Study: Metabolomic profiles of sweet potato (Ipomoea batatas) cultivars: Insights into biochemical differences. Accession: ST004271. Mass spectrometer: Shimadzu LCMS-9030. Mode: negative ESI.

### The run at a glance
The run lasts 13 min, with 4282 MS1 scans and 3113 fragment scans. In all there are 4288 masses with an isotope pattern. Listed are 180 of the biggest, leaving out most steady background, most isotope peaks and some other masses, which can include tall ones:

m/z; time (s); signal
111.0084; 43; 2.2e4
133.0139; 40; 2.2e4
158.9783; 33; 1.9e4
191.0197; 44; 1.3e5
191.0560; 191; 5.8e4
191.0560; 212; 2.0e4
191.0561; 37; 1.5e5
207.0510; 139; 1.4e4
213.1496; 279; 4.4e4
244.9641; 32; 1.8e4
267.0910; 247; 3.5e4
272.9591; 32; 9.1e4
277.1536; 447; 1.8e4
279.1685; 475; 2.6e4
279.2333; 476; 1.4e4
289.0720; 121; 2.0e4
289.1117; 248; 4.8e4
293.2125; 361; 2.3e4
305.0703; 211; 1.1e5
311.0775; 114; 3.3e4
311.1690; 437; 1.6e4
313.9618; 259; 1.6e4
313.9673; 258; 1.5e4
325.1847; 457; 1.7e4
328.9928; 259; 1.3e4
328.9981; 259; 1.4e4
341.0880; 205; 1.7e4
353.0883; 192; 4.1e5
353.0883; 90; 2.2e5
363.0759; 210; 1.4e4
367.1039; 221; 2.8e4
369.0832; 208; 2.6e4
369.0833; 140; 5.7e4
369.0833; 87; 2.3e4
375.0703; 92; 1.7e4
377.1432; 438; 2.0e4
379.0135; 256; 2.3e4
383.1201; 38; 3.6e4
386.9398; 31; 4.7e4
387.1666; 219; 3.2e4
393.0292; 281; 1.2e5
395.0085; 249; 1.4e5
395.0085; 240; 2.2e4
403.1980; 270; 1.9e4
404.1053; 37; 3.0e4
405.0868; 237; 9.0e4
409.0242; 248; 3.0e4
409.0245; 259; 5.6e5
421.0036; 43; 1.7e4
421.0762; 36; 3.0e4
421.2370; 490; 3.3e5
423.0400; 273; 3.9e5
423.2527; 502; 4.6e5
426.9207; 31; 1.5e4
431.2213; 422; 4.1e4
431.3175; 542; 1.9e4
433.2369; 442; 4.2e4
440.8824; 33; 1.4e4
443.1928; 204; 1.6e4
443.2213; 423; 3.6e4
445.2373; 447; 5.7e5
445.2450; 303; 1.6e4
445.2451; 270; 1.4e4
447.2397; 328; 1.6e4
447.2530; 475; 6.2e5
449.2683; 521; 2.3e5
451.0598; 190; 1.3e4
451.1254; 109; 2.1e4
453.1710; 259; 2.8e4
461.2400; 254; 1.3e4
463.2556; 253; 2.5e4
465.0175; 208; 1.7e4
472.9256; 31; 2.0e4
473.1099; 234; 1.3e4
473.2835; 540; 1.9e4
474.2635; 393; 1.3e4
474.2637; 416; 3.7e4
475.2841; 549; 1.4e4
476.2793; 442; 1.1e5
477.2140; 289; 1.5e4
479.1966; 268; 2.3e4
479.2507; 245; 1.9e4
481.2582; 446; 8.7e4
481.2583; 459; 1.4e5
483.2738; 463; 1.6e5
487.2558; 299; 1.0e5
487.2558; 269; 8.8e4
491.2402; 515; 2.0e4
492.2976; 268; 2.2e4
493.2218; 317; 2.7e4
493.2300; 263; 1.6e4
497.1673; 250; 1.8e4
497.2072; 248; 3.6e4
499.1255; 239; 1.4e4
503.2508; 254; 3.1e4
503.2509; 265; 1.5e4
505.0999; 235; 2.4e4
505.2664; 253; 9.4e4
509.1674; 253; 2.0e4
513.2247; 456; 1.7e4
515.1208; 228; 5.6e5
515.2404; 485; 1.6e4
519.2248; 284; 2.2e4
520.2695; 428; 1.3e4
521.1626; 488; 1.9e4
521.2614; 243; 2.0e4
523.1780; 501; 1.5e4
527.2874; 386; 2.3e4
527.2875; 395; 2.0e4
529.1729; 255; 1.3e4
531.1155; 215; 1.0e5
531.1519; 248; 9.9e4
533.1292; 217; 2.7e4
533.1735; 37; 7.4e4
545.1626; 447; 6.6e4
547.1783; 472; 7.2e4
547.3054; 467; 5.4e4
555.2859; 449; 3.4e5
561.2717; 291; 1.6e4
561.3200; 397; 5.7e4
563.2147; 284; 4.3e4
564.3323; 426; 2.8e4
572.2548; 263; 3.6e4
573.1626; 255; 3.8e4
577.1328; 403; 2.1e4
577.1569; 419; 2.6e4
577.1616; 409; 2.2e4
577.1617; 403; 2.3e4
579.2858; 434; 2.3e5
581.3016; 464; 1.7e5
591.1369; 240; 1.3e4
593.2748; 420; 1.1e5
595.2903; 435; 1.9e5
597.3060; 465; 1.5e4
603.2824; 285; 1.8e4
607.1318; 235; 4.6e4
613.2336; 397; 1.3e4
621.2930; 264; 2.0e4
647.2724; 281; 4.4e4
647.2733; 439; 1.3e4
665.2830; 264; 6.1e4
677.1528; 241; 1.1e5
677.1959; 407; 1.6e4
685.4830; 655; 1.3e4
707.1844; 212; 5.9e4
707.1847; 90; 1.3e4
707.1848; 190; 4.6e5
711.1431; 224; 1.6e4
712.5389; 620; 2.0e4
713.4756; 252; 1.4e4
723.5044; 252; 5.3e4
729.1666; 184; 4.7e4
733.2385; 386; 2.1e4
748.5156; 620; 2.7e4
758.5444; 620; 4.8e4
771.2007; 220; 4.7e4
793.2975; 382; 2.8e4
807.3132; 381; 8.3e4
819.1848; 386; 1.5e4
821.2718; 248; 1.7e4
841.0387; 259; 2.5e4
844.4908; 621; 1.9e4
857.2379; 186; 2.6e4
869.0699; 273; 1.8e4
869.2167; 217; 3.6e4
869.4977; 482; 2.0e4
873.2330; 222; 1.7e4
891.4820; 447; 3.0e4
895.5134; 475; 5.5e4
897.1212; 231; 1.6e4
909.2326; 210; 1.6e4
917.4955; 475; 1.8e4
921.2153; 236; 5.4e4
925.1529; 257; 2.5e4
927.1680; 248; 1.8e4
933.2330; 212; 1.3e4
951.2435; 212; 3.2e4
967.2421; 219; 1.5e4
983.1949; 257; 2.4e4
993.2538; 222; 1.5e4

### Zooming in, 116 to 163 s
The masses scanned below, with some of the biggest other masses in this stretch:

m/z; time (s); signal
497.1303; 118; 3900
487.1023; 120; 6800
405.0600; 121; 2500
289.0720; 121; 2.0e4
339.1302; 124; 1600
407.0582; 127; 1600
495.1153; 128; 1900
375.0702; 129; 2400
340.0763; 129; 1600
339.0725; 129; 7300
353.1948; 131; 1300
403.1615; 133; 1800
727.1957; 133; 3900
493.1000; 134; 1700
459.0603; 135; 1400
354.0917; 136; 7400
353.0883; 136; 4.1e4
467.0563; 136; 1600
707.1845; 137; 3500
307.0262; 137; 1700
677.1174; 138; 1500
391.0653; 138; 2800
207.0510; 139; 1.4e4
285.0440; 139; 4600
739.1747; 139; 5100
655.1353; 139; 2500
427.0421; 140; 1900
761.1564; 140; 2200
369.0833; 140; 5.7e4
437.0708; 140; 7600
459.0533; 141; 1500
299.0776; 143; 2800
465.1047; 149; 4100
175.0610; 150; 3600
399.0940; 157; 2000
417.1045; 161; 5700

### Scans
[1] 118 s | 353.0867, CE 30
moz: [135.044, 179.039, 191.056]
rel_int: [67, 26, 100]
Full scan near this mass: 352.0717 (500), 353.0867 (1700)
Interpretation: [M-H]- of C16H18O9, probably Chlorogenic Acid, O=C(C=Cc1ccc(O)c(O)c1)OC1CC(O)(C(=O)O)CC(O)C1O. (p = 0.86). Class: Cinnamic acids and derivatives.
Candidates for C16H18O9 [M-H]-, with the chance of each:
- Chlorogenic Acid, O=C(C=Cc1ccc(O)c(O)c1)OC1CC(O)(C(=O)O)CC(O)C1O: 86%
- Cryptochlorogenic acid, O=C(C=Cc1ccc(O)c(O)c1)OC1C(O)CC(O)(C(=O)O)CC1O: 4%
- not listed: 10%
Assigned peaks:
- m/z 191.056 C7H11O6- quinate
- m/z 135.044 C8H7O2- (*C=Cc1ccc(O)c(O)c1)

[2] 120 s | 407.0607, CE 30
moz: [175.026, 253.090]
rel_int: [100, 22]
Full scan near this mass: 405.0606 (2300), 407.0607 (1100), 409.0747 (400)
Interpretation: Ion formula probably C16H16NaO11-. Another ion of the same compound would help confirm this.

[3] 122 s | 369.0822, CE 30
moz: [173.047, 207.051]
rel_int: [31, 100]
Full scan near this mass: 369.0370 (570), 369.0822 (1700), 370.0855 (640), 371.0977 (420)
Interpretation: Composition C16H17O10-; not identified further. A better scan would help confirm this. (p = 0.95).
Assigned peaks:
- m/z 207.051 C7H11O7- loss of C9H6O3

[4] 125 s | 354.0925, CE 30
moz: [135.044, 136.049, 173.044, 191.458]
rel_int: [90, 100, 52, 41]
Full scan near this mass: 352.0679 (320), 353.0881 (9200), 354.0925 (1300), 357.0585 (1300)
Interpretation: Ion formula probably C16H17O9-. What was isolated is the M+1 isotope of that ion.

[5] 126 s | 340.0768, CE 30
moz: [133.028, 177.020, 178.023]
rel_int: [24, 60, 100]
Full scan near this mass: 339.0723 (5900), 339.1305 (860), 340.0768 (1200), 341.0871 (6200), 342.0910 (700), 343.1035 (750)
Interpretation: Ion formula probably C15H15O9-. What was isolated is the M+1 isotope of that ion.

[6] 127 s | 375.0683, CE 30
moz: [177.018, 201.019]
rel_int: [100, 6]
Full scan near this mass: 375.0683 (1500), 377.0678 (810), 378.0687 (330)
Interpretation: [M+Na-2H]- of C16H18O9; a weak lead is Cryptochlorogenic acid, O=C(C=Cc1ccc(O)c(O)c1)OC1C(O)CC(O)(C(=O)O)CC1O or something close to it. Another ion of the same compound would help confirm this. (p = 0.57).
Assigned peaks:
- m/z 177.018 C9H5O4- loss of C7H11NaO5

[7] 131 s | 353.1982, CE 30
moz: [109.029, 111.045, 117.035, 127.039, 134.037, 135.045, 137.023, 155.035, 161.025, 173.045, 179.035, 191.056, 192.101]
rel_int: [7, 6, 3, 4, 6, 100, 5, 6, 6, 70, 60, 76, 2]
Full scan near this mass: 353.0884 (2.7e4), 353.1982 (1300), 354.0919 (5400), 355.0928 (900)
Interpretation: Candidate ion formulas, none certain: C19H29O6-, score 0.90. If right, neutral C19H30O6, [M-H]-. Under C19H29O6-: assigned ions: 191.056 C7H11O6-, 179.035 C9H7O4-, 173.045 C7H9O5-, 161.025 C9H5O3-, 155.035 C7H7O4-, 137.023 C7H5O3-, 135.045 C8H7O2-, 111.045 C6H7O2-, 109.029 C6H5O2-. The spectrum may be mixed.

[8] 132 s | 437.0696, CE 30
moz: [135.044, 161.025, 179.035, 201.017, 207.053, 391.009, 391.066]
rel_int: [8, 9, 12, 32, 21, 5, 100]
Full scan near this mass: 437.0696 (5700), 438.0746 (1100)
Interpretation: Comes out with scan 3, and the two masses fit one molecule, C16H18O10, as [M-H]- there and [M-H+HCOONa]- here. The ion is then C17H18NaO12-.
Assigned peaks:
- m/z 391.066 C16H16NaO10- loss of CH2O2
- m/z 201.017 C9H6NaO4-
- m/z 179.035 C9H7O4-
- m/z 161.025 C9H5O3-
- m/z 135.044 C8H7O2-

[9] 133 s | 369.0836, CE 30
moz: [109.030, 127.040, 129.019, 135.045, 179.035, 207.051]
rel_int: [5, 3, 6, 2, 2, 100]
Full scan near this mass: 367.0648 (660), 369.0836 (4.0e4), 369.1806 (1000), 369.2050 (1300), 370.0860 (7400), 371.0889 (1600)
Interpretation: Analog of 4-[(E)-3-(3,4-dihydroxyphenyl)prop-2-enoyl]oxy-2,3-dihydroxy-2-methylbutanoic acid (CC(O)(C(=O)O)C(O)COC(=O)C=Cc1ccc(O)c(O)c1); mass difference +58.0055, +C2H2O2. Formula C16H18O10, [M-H]-. Treat the relationship as a lead only.
Assigned peaks:
- m/z 207.051 C7H11O7- loss of C9H6O3
- m/z 179.035 C9H7O4- loss of C7H10O6
- m/z 135.045 C8H7O2-
- m/z 129.019 C5H5O4-

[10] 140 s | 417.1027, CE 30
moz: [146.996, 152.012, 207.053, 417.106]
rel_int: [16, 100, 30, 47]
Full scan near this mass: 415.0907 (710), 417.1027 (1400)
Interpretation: Ion C17H21O12-, likely [M-H]- of C17H22O12; structure open. A better scan would help confirm this. (p = 0.75).
Candidates for C17H22O12 [M-H]-, with the chance of each:
- O=C(O)c1cc(OC2OCC(O)C(O)C2OC2OCC(O)(CO)C2O)ccc1O: 32%
- not listed: 68%
Assigned peaks:
- m/z 417.106 C17H21O12- (precursor)
- m/z 152.012 C7H4O4-•

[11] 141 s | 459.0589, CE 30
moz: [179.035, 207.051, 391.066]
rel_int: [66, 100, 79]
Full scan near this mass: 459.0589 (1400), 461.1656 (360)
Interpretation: Ion formula probably C21H15O12-. (p = 0.51).
Assigned peaks:
- m/z 179.035 C9H7O4-

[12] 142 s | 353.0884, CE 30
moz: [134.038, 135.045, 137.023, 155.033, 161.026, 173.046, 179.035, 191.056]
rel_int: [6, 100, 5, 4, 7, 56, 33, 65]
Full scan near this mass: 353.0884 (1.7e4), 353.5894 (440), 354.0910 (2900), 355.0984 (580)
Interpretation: Composition C16H17O9-; not identified further. (p = 1.00). Class: Cinnamic acids and derivatives.
Assigned peaks:
- m/z 191.056 C7H11O6- loss of C9H6O3
- m/z 179.035 C9H7O4- loss of C7H10O5
- m/z 173.046 C7H9O5- loss of C9H8O4
- m/z 135.045 C8H7O2-

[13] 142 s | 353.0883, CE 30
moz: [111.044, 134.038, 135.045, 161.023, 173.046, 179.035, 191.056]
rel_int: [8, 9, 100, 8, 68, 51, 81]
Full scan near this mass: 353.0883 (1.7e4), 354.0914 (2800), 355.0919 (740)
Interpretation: Composition C16H17O9-; not identified further. (p = 1.00).
Assigned peaks:
- m/z 191.056 C7H11O6- loss of C9H6O3
- m/z 179.035 C9H7O4- loss of C7H10O5
- m/z 173.046 C7H9O5- loss of C9H8O4
- m/z 135.045 C8H7O2-
- m/z 111.044 C6H7O2-

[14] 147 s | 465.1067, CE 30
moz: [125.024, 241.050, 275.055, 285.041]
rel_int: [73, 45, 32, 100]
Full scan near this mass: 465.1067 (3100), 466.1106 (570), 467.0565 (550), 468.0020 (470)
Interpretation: Ion C21H21O12-, likely [M-H]- of C21H22O12; structure open. (p = 0.83).
Assigned peaks:
- m/z 285.041 C15H9O6- loss of C6H12O6
- m/z 275.055 C14H11O6- loss of C7H10O6
- m/z 241.050 C14H9O4-
- m/z 125.024 C6H5O3-

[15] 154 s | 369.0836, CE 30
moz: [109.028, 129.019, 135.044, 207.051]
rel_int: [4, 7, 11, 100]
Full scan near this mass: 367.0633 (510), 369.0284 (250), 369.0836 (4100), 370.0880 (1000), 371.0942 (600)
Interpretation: Ion C16H17O10-, likely [M-H]- of C16H18O10; structure open. (p = 1.00).
Candidates for C16H18O10 [M-H]-, with the chance of each:
- O=C(C=Cc1ccc(O)c(O)c1)OC1CC(O)(C(=O)O)C(O)C(O)C1O: 13%
- O=C(C=Cc1ccc(O)c(O)c1)OC1C(O)C(O)CC(O)(C(=O)O)C1O (in silico): 6%
- not listed: 81%
Assigned peaks:
- m/z 207.051 C7H11O7- loss of C9H6O3
- m/z 129.019 C5H5O4-
- m/z 109.028 C6H5O2-

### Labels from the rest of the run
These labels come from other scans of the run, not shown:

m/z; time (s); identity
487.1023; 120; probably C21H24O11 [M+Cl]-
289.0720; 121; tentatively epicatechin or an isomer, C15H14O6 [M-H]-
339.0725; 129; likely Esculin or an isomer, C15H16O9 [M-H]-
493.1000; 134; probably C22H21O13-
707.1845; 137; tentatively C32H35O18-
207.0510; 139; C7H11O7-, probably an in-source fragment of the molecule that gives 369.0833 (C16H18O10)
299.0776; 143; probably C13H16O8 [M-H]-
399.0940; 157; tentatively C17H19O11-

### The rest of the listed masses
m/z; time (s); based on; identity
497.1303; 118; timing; probably [M+HCOO]- of the molecule that gives 487.1023 (C21H24O11)
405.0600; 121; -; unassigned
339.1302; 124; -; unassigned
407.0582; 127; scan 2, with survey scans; probably an isotope peak of 405.0600, and not the ion that its scan alone suggests
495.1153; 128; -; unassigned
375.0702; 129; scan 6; tentatively Cryptochlorogenic acid or an isomer, C16H18O9 [M+Na-2H]-
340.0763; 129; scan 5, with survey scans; probably an isotope peak of 339.0725
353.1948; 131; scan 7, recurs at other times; unassigned (perhaps background, or a peak's tail)
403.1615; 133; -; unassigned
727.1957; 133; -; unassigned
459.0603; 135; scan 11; tentatively C21H15O12-
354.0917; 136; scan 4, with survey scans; probably an isotope peak of 353.0883
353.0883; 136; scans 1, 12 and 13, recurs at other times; likely Chlorogenic Acid, C16H18O9 [M-H]- (perhaps background, or a peak's tail)
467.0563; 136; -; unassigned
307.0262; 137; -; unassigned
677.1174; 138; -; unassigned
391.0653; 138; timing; probably [M+Na-2H]- of the molecule that gives 369.0833 (C16H18O10)
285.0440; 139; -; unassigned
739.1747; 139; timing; probably [2M-H]- of the molecule that gives 369.0833 (C16H18O10)
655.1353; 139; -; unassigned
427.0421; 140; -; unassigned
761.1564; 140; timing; probably [2M+Na-2H]- of the molecule that gives 369.0833 (C16H18O10)
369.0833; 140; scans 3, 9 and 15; probably C16H18O10 [M-H]-
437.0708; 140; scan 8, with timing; probably [M-H+HCOONa]- of the molecule that gives 369.0833 (C16H18O10)
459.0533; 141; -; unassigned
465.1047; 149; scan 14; probably C21H22O12 [M-H]-
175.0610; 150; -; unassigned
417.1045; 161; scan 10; probably C17H22O12 [M-H]-

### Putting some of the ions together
- At 120 s, 2 masses probably come from one molecule, C21H24O11: 487.1023 [M+Cl]- and 497.1303 [M+HCOO]-.
- At 140 s, 6 masses probably come from one molecule, C16H18O10: 369.0833 [M-H]-, 391.0653 [M+Na-2H]-, 437.0708 [M-H+HCOONa]-, 739.1747 [2M-H]-, 761.1564 [2M+Na-2H]- and 207.0510 fragment.